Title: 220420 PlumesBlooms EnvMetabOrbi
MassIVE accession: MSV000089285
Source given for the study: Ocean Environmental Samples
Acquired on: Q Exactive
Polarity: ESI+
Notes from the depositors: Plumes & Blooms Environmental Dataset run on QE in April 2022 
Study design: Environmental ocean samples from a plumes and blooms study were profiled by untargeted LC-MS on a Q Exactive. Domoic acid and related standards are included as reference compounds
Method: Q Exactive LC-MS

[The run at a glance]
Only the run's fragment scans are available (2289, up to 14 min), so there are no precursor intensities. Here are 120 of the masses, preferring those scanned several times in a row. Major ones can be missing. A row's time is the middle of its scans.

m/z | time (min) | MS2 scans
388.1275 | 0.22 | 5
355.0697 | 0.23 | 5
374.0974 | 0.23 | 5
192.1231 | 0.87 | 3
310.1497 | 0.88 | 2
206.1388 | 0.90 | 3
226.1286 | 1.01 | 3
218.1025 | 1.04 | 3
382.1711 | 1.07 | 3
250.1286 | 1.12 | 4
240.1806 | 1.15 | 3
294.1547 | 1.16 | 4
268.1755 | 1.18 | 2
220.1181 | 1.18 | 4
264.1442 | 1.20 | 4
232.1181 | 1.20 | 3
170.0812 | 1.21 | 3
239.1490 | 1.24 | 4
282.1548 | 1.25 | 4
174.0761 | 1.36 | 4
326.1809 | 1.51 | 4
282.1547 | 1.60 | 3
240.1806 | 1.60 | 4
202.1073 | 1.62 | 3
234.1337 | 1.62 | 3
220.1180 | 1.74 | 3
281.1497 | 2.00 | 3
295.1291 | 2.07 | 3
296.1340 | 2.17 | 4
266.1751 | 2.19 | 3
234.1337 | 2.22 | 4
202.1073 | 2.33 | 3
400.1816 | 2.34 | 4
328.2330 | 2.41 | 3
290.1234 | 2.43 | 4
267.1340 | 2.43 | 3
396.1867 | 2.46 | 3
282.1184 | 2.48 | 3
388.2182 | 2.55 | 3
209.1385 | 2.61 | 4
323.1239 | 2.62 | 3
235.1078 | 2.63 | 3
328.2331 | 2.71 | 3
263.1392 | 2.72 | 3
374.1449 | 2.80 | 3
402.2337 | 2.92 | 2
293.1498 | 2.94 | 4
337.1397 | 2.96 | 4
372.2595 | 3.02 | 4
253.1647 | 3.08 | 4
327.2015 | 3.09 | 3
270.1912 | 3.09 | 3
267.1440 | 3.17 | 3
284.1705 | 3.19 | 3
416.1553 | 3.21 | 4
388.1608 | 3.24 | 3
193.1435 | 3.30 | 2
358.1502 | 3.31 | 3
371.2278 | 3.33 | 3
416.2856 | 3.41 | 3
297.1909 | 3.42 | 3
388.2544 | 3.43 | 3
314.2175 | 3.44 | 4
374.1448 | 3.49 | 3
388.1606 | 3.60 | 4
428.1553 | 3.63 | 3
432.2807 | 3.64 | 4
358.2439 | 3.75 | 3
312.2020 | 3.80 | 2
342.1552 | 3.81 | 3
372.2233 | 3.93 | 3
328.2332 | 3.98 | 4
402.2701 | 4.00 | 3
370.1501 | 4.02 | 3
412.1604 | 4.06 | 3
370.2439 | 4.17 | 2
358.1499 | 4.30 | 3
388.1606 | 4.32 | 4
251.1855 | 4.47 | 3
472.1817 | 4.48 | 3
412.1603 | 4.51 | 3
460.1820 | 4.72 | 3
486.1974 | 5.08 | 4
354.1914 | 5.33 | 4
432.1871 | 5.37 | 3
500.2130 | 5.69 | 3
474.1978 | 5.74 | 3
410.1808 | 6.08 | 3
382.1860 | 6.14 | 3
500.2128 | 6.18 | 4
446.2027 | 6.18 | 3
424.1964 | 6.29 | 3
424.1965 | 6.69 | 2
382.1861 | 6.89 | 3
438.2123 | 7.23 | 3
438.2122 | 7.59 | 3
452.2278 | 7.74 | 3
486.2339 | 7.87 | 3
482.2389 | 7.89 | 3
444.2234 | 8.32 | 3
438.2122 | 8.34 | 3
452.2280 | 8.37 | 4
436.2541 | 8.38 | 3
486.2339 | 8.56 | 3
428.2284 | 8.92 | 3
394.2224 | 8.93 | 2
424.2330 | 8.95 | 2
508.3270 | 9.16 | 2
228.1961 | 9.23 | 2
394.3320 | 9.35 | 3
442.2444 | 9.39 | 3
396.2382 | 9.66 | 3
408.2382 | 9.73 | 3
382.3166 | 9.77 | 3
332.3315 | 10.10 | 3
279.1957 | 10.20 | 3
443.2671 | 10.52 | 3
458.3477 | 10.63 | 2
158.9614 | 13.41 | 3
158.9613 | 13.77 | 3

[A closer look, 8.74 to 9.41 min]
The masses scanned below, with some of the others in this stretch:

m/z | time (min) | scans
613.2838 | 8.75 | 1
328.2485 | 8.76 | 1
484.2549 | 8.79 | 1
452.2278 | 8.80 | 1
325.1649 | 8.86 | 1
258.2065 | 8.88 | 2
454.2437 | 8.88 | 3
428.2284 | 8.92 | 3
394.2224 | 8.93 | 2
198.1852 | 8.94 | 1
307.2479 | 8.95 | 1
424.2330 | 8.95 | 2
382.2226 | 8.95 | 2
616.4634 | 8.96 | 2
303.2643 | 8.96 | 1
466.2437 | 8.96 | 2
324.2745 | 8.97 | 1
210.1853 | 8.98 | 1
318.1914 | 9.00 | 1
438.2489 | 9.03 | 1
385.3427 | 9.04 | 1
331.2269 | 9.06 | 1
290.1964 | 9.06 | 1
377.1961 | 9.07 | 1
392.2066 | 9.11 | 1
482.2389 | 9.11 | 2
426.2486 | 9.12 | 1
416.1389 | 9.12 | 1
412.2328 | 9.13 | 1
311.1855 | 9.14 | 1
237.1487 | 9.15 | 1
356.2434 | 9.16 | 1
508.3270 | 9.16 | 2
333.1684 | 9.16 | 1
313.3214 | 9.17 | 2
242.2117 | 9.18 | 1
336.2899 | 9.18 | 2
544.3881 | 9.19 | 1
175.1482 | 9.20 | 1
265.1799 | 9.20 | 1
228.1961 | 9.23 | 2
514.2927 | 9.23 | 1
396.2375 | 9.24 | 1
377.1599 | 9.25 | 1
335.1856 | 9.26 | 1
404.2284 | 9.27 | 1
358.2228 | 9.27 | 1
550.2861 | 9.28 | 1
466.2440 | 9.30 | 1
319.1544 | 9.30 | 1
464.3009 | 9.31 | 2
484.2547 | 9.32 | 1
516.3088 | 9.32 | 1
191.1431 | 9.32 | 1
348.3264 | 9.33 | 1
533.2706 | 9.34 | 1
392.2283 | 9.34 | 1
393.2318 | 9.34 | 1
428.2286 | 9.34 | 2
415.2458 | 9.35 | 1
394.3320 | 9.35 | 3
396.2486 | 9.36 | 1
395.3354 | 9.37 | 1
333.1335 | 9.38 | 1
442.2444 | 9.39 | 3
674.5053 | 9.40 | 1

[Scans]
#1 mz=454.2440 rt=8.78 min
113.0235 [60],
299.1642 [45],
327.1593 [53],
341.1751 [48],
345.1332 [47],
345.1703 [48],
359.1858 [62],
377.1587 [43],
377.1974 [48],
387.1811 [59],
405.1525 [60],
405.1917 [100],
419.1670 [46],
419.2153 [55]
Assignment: C23H36NO8+; most likely C23H32O8 as [M+NH4]+. No structure assigned.
Fragment ions:
- 113.0235: C5H5O3+
- 327.1593: C20H23O4+
- 341.1751: C21H25O4+
- 345.1703: C20H25O5+
- 359.1858: C21H27O5+
- 377.1587: C20H25O7+
- 377.1974: C21H29O6+
- 387.1811: C22H27O6+
- 405.1917: C22H29O7+

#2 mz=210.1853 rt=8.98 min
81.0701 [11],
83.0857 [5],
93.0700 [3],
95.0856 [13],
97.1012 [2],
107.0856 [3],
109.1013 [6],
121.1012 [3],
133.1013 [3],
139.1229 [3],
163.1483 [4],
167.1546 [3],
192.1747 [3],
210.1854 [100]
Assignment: The ion is C13H24NO+.
Fragment ions:
- 81.0701: C6H9+
- 83.0857: C6H11+
- 93.0700: C7H9+
- 95.0856: C7H11+
- 97.1012: C7H13+
- 107.0856: C8H11+
- 109.1013: C8H13+
- 121.1012: C9H13+
- 133.1013: C10H13+
- 163.1483: C12H19+
- 192.1747: C13H22N+
- 210.1854: C13H24NO+ precursor

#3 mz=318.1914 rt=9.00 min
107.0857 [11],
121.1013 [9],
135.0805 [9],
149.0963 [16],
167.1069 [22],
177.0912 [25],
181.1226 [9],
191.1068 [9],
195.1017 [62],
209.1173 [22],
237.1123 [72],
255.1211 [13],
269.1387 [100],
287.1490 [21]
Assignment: C15H28NO6+; most likely C15H24O6 as [M+NH4]+. No structure assigned.
Fragment ions:
- 107.0857: C8H11+
- 121.1013: C9H13+
- 135.0805: C9H11O+
- 149.0963: C10H13O+
- 167.1069: C10H15O2+
- 181.1226: C11H17O2+
- 191.1068: C12H15O2+
- 209.1173: C12H17O3+
- 237.1123: C13H17O4+
- 269.1387: C14H21O5+
- 287.1490: C14H23O6+

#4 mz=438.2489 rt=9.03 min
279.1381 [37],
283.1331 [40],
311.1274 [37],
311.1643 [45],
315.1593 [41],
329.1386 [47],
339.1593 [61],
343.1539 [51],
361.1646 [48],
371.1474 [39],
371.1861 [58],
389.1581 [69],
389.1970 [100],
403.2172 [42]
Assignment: C23H36NO7+; most likely C23H32O7 as [M+NH4]+. No structure assigned.
Fragment ions:
- 311.1643: C20H23O3+
- 339.1593: C21H23O4+
- 343.1539: C20H23O5+
- 361.1646: C20H25O6+
- 371.1861: C22H27O5+
- 389.1970: C22H29O6+

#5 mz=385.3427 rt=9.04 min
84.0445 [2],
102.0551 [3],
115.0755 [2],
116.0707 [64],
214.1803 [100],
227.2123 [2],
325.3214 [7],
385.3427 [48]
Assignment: C22H45N2O3+; most likely C22H44N2O3 as [M+H]+. No structure assigned. Class: Organonitrogen compounds.
Fragment ions:
- 116.0707: C5H10NO2+
- 214.1803: C12H24NO2+
- 325.3214: C20H41N2O+
- 385.3427: C22H45N2O3+ precursor

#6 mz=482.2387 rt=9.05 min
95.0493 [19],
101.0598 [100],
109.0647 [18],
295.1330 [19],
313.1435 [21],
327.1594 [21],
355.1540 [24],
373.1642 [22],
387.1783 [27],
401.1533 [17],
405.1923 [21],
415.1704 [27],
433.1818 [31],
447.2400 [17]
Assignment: C24H36NO9+; most likely C24H32O9 as [M+NH4]+. No structure assigned.
Fragment ions:
- 95.0493: C6H7O+
- 101.0598: C5H9O2+
- 109.0647: C7H9O+
- 355.1540: C21H23O5+
- 373.1642: C21H25O6+
- 405.1923: C22H29O7+

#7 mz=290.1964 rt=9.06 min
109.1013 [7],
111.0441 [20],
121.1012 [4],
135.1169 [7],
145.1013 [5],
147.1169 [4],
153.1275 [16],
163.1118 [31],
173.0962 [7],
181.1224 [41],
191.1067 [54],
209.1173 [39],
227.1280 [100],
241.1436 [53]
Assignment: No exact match. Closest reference: 4-Oxododecanedioic acid, O=C(O)CCCCCCCC(=O)CCC(=O)O ([M+NH4]+ 262.1649), shifted by +28.0313 (+C2H4). Formula C14H24O5, [M+NH4]+. The scaffold is a hypothesis.
Fragment ions:
- 109.1013: C8H13+
- 111.0441: C6H7O2+
- 121.1012: C9H13+
- 135.1169: C10H15+
- 145.1013: C11H13+
- 147.1169: C11H15+
- 153.1275: C10H17O+
- 163.1118: C11H15O+
- 173.0962: C12H13O+
- 181.1224: C11H17O2+
- 191.1067: C12H15O2+
- 209.1173: C12H17O3+
- 227.1280: C12H19O4+

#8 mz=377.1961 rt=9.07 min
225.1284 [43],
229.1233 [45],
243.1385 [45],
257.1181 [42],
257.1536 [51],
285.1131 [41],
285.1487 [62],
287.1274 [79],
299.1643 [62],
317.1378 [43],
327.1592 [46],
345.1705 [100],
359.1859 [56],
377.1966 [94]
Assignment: The ion is C21H29O6+.
Fragment ions:
- 225.1284: C16H17O+
- 229.1233: C15H17O2+
- 243.1385: C16H19O2+
- 257.1181: C16H17O3+
- 257.1536: C17H21O2+
- 285.1487: C18H21O3+
- 287.1274: C17H19O4+
- 299.1643: C19H23O3+
- 317.1378: C18H21O5+
- 327.1592: C20H23O4+
- 345.1705: C20H25O5+
- 359.1859: C21H27O5+
- 377.1966: C21H29O6+ precursor

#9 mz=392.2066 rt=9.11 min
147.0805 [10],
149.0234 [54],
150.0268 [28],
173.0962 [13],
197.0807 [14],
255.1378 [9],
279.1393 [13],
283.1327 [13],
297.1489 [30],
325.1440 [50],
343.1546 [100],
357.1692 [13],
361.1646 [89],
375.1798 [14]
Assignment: C21H30NO6+; most likely C21H26O6 as [M+NH4]+. No structure assigned.
Fragment ions:
- 147.0805: C10H11O+
- 149.0234: C8H5O3+
- 173.0962: C12H13O+
- 197.0807: C10H13O4+
- 255.1378: C17H19O2+
- 283.1327: C18H19O3+
- 297.1489: C19H21O3+
- 325.1440: C20H21O4+
- 343.1546: C20H23O5+
- 357.1692: C21H25O5+
- 361.1646: C20H25O6+
- 375.1798: C21H27O6+

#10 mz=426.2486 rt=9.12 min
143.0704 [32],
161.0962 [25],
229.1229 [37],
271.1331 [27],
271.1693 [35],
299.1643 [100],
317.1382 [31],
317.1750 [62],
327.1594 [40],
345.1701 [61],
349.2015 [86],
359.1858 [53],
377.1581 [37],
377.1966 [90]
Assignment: C22H36NO7+; most likely C22H32O7 as [M+NH4]+. No structure assigned.
Fragment ions:
- 143.0704: C7H11O3+
- 161.0962: C11H13O+
- 229.1229: C15H17O2+
- 299.1643: C19H23O3+
- 317.1750: C19H25O4+
- 327.1594: C20H23O4+
- 345.1701: C20H25O5+
- 349.2015: C20H29O5+
- 359.1858: C21H27O5+
- 377.1966: C21H29O6+

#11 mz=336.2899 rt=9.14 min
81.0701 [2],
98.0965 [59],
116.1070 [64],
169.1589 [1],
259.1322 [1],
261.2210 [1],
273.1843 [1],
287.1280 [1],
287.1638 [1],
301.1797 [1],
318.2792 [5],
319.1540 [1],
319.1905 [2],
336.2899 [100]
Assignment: C21H38NO2+; most likely C21H37NO2 as [M+H]+. No structure assigned.
Fragment ions:
- 98.0965: C6H12N+
- 116.1070: C6H14NO+
- 318.2792: C21H36NO+
- 336.2899: C21H38NO2+ precursor

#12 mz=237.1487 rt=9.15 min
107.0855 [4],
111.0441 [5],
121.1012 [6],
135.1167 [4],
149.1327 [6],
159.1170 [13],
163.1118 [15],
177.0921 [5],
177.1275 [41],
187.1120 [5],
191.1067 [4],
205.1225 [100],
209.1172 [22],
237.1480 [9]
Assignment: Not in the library, but it fragments like Methyl jasmonate (CCC=CCC1C(=O)CCC1CC(=O)OC) offset by +12.0000 = +C. Formula C14H20O3, [M+H]+. The formula is firmer than the structure.
Fragment ions:
- 107.0855: C8H11+
- 121.1012: C9H13+
- 135.1167: C10H15+
- 149.1327: C11H17+
- 159.1170: C12H15+
- 163.1118: C11H15O+
- 177.0921: C11H13O2+
- 177.1275: C12H17O+
- 187.1120: C13H15O+
- 205.1225: C13H17O2+
- 237.1480: C14H21O3+ precursor

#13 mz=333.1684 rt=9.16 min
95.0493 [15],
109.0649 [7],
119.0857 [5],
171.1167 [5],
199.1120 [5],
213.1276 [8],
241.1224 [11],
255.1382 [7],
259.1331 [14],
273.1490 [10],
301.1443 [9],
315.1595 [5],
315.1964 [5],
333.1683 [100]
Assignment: The ion is C19H25O5+.
Fragment ions:
- 95.0493: C6H7O+
- 109.0649: C7H9O+
- 119.0857: C9H11+
- 171.1167: C13H15+
- 199.1120: C14H15O+
- 213.1276: C15H17O+
- 241.1224: C16H17O2+
- 255.1382: C17H19O2+
- 259.1331: C16H19O3+
- 273.1490: C17H21O3+
- 301.1443: C18H21O4+
- 315.1595: C19H23O4+
- 333.1683: C19H25O5+ precursor

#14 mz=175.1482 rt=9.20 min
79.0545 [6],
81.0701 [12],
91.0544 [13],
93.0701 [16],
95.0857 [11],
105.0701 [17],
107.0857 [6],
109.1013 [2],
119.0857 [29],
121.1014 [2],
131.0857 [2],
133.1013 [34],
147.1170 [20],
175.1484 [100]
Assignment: The ion is C13H19+. May be an in-source fragment.
Fragment ions:
- 79.0545: C6H7+
- 81.0701: C6H9+
- 91.0544: C7H7+
- 93.0701: C7H9+
- 95.0857: C7H11+
- 105.0701: C8H9+
- 107.0857: C8H11+
- 109.1013: C8H13+
- 119.0857: C9H11+
- 121.1014: C9H13+
- 131.0857: C10H11+
- 133.1013: C10H13+
- 147.1170: C11H15+
- 175.1484: C13H19+ precursor

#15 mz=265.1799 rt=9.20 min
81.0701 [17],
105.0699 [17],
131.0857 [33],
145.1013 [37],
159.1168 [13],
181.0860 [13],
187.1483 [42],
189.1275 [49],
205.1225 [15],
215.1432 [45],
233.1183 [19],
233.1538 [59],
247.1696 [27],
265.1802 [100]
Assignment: The ion is C16H25O3+.
Fragment ions:
- 81.0701: C6H9+
- 105.0699: C8H9+
- 131.0857: C10H11+
- 145.1013: C11H13+
- 159.1168: C12H15+
- 181.0860: C10H13O3+
- 187.1483: C14H19+
- 189.1275: C13H17O+
- 205.1225: C13H17O2+
- 215.1432: C15H19O+
- 233.1538: C15H21O2+
- 247.1696: C16H23O2+
- 265.1802: C16H25O3+ precursor

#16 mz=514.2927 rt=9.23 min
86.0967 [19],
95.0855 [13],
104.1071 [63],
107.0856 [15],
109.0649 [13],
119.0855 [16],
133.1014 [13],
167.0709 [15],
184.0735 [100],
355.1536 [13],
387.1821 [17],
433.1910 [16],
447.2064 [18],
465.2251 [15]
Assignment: Level 3: LPC 18:5 | C26H44NO7P | [M+H]+.
Fragment ions:
- 86.0967: C5H12N+
- 95.0855: C7H11+
- 104.1071: C5H14NO+
- 107.0856: C8H11+
- 109.0649: C7H9O+
- 119.0855: C9H11+
- 133.1014: C10H13+
- 167.0709: C9H11O3+
- 184.0735: C5H15NO4P+
- 355.1536: C17H26NO5P+•

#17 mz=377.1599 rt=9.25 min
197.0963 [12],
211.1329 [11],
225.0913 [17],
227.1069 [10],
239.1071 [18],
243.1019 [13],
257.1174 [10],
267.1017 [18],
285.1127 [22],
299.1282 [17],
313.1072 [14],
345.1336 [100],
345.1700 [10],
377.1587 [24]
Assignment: C20H25O7+; most likely C20H24O7 as [M+H]+. No structure assigned.
Fragment ions:
- 197.0963: C14H13O+
- 211.1329: C12H19O3+
- 225.0913: C15H13O2+
- 227.1069: C15H15O2+
- 239.1071: C16H15O2+
- 243.1019: C15H15O3+
- 257.1174: C16H17O3+
- 267.1017: C17H15O3+
- 285.1127: C17H17O4+
- 299.1282: C18H19O4+
- 313.1072: C18H17O5+
- 345.1336: C19H21O6+
- 377.1587: C20H25O7+ precursor

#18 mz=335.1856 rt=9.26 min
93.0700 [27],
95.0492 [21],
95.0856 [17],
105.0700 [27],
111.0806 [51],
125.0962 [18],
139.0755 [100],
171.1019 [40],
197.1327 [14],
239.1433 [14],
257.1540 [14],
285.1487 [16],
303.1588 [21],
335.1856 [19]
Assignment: The ion is C19H27O5+.
Fragment ions:
- 93.0700: C7H9+
- 95.0492: C6H7O+
- 95.0856: C7H11+
- 105.0700: C8H9+
- 111.0806: C7H11O+
- 125.0962: C8H13O+
- 139.0755: C8H11O2+
- 171.1019: C9H15O3+
- 197.1327: C15H17+
- 239.1433: C17H19O+
- 257.1540: C17H21O2+
- 285.1487: C18H21O3+
- 303.1588: C18H23O4+
- 335.1856: C19H27O5+ precursor

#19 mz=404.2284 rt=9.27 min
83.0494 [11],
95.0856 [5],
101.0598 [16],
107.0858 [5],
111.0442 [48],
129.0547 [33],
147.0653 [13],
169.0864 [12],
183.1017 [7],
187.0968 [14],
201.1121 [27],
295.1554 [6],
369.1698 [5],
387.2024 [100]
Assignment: C19H34NO8+; most likely C19H30O8 as [M+NH4]+. No structure assigned.
Fragment ions:
- 83.0494: C5H7O+
- 95.0856: C7H11+
- 101.0598: C5H9O2+
- 107.0858: C8H11+
- 111.0442: C6H7O2+
- 129.0547: C6H9O3+
- 147.0653: C6H11O4+
- 169.0864: C9H13O3+
- 183.1017: C10H15O3+
- 187.0968: C9H15O4+
- 201.1121: C10H17O4+
- 387.2024: C19H31O8+

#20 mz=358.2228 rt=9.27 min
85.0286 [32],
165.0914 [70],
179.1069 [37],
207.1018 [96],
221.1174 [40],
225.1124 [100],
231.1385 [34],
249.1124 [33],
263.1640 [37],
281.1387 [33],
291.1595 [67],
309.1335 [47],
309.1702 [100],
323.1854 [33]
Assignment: C18H32NO6+; most likely C18H28O6 as [M+NH4]+. No structure assigned.
Fragment ions:
- 85.0286: C4H5O2+
- 165.0914: C10H13O2+
- 179.1069: C11H15O2+
- 225.1124: C12H17O4+
- 231.1385: C15H19O2+
- 263.1640: C16H23O3+
- 281.1387: C15H21O5+
- 291.1595: C17H23O4+
- 309.1702: C17H25O5+
- 323.1854: C18H27O5+

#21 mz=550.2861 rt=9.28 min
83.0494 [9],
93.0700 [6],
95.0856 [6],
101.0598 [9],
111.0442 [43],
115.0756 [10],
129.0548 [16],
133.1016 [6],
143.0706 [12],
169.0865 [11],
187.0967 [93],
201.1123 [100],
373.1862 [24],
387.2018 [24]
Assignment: C25H44NO12+; most likely C25H40O12 as [M+NH4]+. No structure assigned. Class: Carboxylic acids and derivatives.
Fragment ions:
- 83.0494: C5H7O+
- 93.0700: C7H9+
- 95.0856: C7H11+
- 101.0598: C5H9O2+
- 111.0442: C6H7O2+
- 115.0756: C6H11O2+
- 129.0548: C6H9O3+
- 133.1016: C10H13+
- 143.0706: C7H11O3+
- 169.0865: C9H13O3+
- 187.0967: C9H15O4+
- 201.1123: C10H17O4+
- 373.1862: C18H29O8+
- 387.2018: C19H31O8+

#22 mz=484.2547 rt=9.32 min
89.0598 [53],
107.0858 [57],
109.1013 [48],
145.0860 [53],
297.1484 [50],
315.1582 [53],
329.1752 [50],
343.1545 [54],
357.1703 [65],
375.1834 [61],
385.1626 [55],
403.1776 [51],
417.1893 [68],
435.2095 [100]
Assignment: C24H38NO9+; most likely C24H34O9 as [M+NH4]+. No structure assigned.
Fragment ions:
- 89.0598: C4H9O2+
- 107.0858: C8H11+
- 109.1013: C8H13+
- 145.0860: C7H13O3+
- 357.1703: C21H25O5+

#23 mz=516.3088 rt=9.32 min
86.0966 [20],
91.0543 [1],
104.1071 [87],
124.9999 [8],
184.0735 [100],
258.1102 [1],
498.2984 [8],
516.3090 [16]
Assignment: Lipid: LPC 18:4 (C26H46NO7P, [M+H]+). The chain is known only by its carbons and double bonds.
Fragment ions:
- 86.0966: C5H12N+
- 104.1071: C5H14NO+
- 124.9999: C2H6O4P+
- 184.0735: C5H15NO4P+
- 498.2984: C26H45NO6P+
- 516.3090: C26H47NO7P+ precursor

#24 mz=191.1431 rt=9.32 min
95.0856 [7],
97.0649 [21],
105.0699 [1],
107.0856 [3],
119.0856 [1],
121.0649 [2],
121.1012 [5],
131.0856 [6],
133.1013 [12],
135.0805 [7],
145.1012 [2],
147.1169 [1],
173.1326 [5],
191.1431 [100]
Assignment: The ion is C13H19O+.
Fragment ions:
- 95.0856: C7H11+
- 97.0649: C6H9O+
- 105.0699: C8H9+
- 107.0856: C8H11+
- 119.0856: C9H11+
- 121.0649: C8H9O+
- 121.1012: C9H13+
- 131.0856: C10H11+
- 133.1013: C10H13+
- 135.0805: C9H11O+
- 145.1012: C11H13+
- 147.1169: C11H15+
- 173.1326: C13H17+
- 191.1431: C13H19O+ precursor

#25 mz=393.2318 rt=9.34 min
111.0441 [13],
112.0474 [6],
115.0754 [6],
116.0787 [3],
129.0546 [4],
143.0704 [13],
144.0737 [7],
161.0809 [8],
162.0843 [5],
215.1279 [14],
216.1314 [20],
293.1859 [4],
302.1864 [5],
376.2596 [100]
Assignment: The ion is C18H34NO8+. The selected precursor is its M+1 isotope peak.

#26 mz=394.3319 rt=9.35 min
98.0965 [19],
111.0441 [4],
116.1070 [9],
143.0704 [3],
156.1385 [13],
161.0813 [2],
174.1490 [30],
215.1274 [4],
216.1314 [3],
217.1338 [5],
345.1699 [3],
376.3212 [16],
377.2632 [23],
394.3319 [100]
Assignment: C24H44NO3+; most likely C24H43NO3 as [M+H]+. No structure assigned.
Fragment ions:
- 98.0965: C6H12N+
- 111.0441: C6H7O2+
- 116.1070: C6H14NO+
- 143.0704: C7H11O3+
- 156.1385: C9H18NO+
- 174.1490: C9H20NO2+
- 376.3212: C24H42NO2+
- 394.3319: C24H44NO3+ precursor

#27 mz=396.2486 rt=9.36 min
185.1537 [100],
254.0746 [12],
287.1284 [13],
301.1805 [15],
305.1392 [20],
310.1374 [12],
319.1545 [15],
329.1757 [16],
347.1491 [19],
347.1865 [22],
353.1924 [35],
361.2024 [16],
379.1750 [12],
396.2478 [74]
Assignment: No annotation.

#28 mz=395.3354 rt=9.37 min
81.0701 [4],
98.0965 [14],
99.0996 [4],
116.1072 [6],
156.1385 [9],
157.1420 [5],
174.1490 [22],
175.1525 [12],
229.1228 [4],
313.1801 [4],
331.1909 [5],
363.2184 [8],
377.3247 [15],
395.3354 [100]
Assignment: Tentative composition C24H44NO3+. The selected precursor is its M+1 isotope peak.

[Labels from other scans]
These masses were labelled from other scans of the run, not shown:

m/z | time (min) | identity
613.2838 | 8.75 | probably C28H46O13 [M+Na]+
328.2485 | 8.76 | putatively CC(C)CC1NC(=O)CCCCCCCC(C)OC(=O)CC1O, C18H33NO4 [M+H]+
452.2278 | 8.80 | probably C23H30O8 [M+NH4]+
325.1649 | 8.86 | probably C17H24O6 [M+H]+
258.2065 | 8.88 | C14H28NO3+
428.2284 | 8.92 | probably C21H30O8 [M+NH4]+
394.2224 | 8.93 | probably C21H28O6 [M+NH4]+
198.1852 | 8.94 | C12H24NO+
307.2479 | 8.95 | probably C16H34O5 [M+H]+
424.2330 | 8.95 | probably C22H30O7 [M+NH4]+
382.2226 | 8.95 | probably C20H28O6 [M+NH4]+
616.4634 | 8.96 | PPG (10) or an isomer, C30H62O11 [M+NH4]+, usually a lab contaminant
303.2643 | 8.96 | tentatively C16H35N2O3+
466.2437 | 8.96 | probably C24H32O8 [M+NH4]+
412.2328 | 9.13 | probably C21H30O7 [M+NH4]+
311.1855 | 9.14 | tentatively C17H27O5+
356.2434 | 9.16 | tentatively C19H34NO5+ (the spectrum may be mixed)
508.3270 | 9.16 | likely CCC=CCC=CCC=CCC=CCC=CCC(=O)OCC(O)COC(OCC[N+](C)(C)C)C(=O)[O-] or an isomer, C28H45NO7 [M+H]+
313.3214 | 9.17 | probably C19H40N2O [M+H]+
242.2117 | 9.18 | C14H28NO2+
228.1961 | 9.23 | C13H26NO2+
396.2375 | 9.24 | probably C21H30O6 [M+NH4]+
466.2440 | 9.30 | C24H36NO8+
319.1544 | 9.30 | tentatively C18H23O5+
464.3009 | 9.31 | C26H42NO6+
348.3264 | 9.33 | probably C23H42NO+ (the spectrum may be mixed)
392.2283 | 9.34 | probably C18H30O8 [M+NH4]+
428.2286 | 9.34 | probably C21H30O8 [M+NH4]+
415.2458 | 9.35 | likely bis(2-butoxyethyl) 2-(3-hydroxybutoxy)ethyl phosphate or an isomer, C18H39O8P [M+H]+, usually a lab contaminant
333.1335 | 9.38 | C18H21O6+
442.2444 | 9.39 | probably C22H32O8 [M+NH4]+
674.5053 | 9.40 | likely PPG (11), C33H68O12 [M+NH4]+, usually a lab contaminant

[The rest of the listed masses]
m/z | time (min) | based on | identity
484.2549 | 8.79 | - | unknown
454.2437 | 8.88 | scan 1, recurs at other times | probably C23H32O8 [M+NH4]+ (perhaps background, or a peak's tail)
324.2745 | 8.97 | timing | probably [M+NH4]+ of the molecule that gives 307.2479 (C16H34O5)
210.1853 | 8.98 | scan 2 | C13H24NO+
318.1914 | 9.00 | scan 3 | probably C15H24O6 [M+NH4]+
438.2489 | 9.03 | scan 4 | probably C23H32O7 [M+NH4]+
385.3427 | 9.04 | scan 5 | probably C22H44N2O3 [M+H]+
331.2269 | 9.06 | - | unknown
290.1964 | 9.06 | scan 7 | probably C14H24O5 [M+NH4]+
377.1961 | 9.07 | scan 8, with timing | probably [M+H-H2O]+ of the molecule that gives 412.2328 (C21H30O7)
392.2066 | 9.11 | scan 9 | probably C21H26O6 [M+NH4]+
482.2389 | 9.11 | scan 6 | probably C24H32O9 [M+NH4]+
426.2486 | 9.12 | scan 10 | probably C22H32O7 [M+NH4]+
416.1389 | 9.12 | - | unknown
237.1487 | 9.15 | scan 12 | probably C14H20O3 [M+H]+
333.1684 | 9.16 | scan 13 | C19H25O5+
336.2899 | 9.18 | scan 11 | probably C21H37NO2 [M+H]+
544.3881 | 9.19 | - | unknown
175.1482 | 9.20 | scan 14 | C13H19+
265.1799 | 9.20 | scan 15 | C16H25O3+
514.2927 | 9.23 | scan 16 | LPC 18:5, C26H44NO7P [M+H]+
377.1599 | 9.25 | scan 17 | probably C20H24O7 [M+H]+
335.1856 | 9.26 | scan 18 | C19H27O5+
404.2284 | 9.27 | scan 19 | probably C19H30O8 [M+NH4]+
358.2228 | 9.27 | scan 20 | probably C18H28O6 [M+NH4]+
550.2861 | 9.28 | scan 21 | probably C25H40O12 [M+NH4]+
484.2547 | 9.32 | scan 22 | probably C24H34O9 [M+NH4]+
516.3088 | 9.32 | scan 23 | LPC 18:4, C26H46NO7P [M+H]+
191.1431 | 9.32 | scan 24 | C13H19O+
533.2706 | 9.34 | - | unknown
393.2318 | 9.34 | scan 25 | perhaps an isotope peak of C18H34NO8+
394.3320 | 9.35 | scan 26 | probably C24H43NO3 [M+H]+
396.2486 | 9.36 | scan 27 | unknown
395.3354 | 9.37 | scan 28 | perhaps an isotope peak of C24H44NO3+

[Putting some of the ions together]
- At 8.95 min, 2 masses probably come from one molecule, C16H34O5: 307.2479 [M+H]+ and 324.2745 [M+NH4]+.
- At 9.13 min, 2 masses probably come from one molecule, C21H30O7: 412.2328 [M+NH4]+ and 377.1961 [M+H-H2O]+.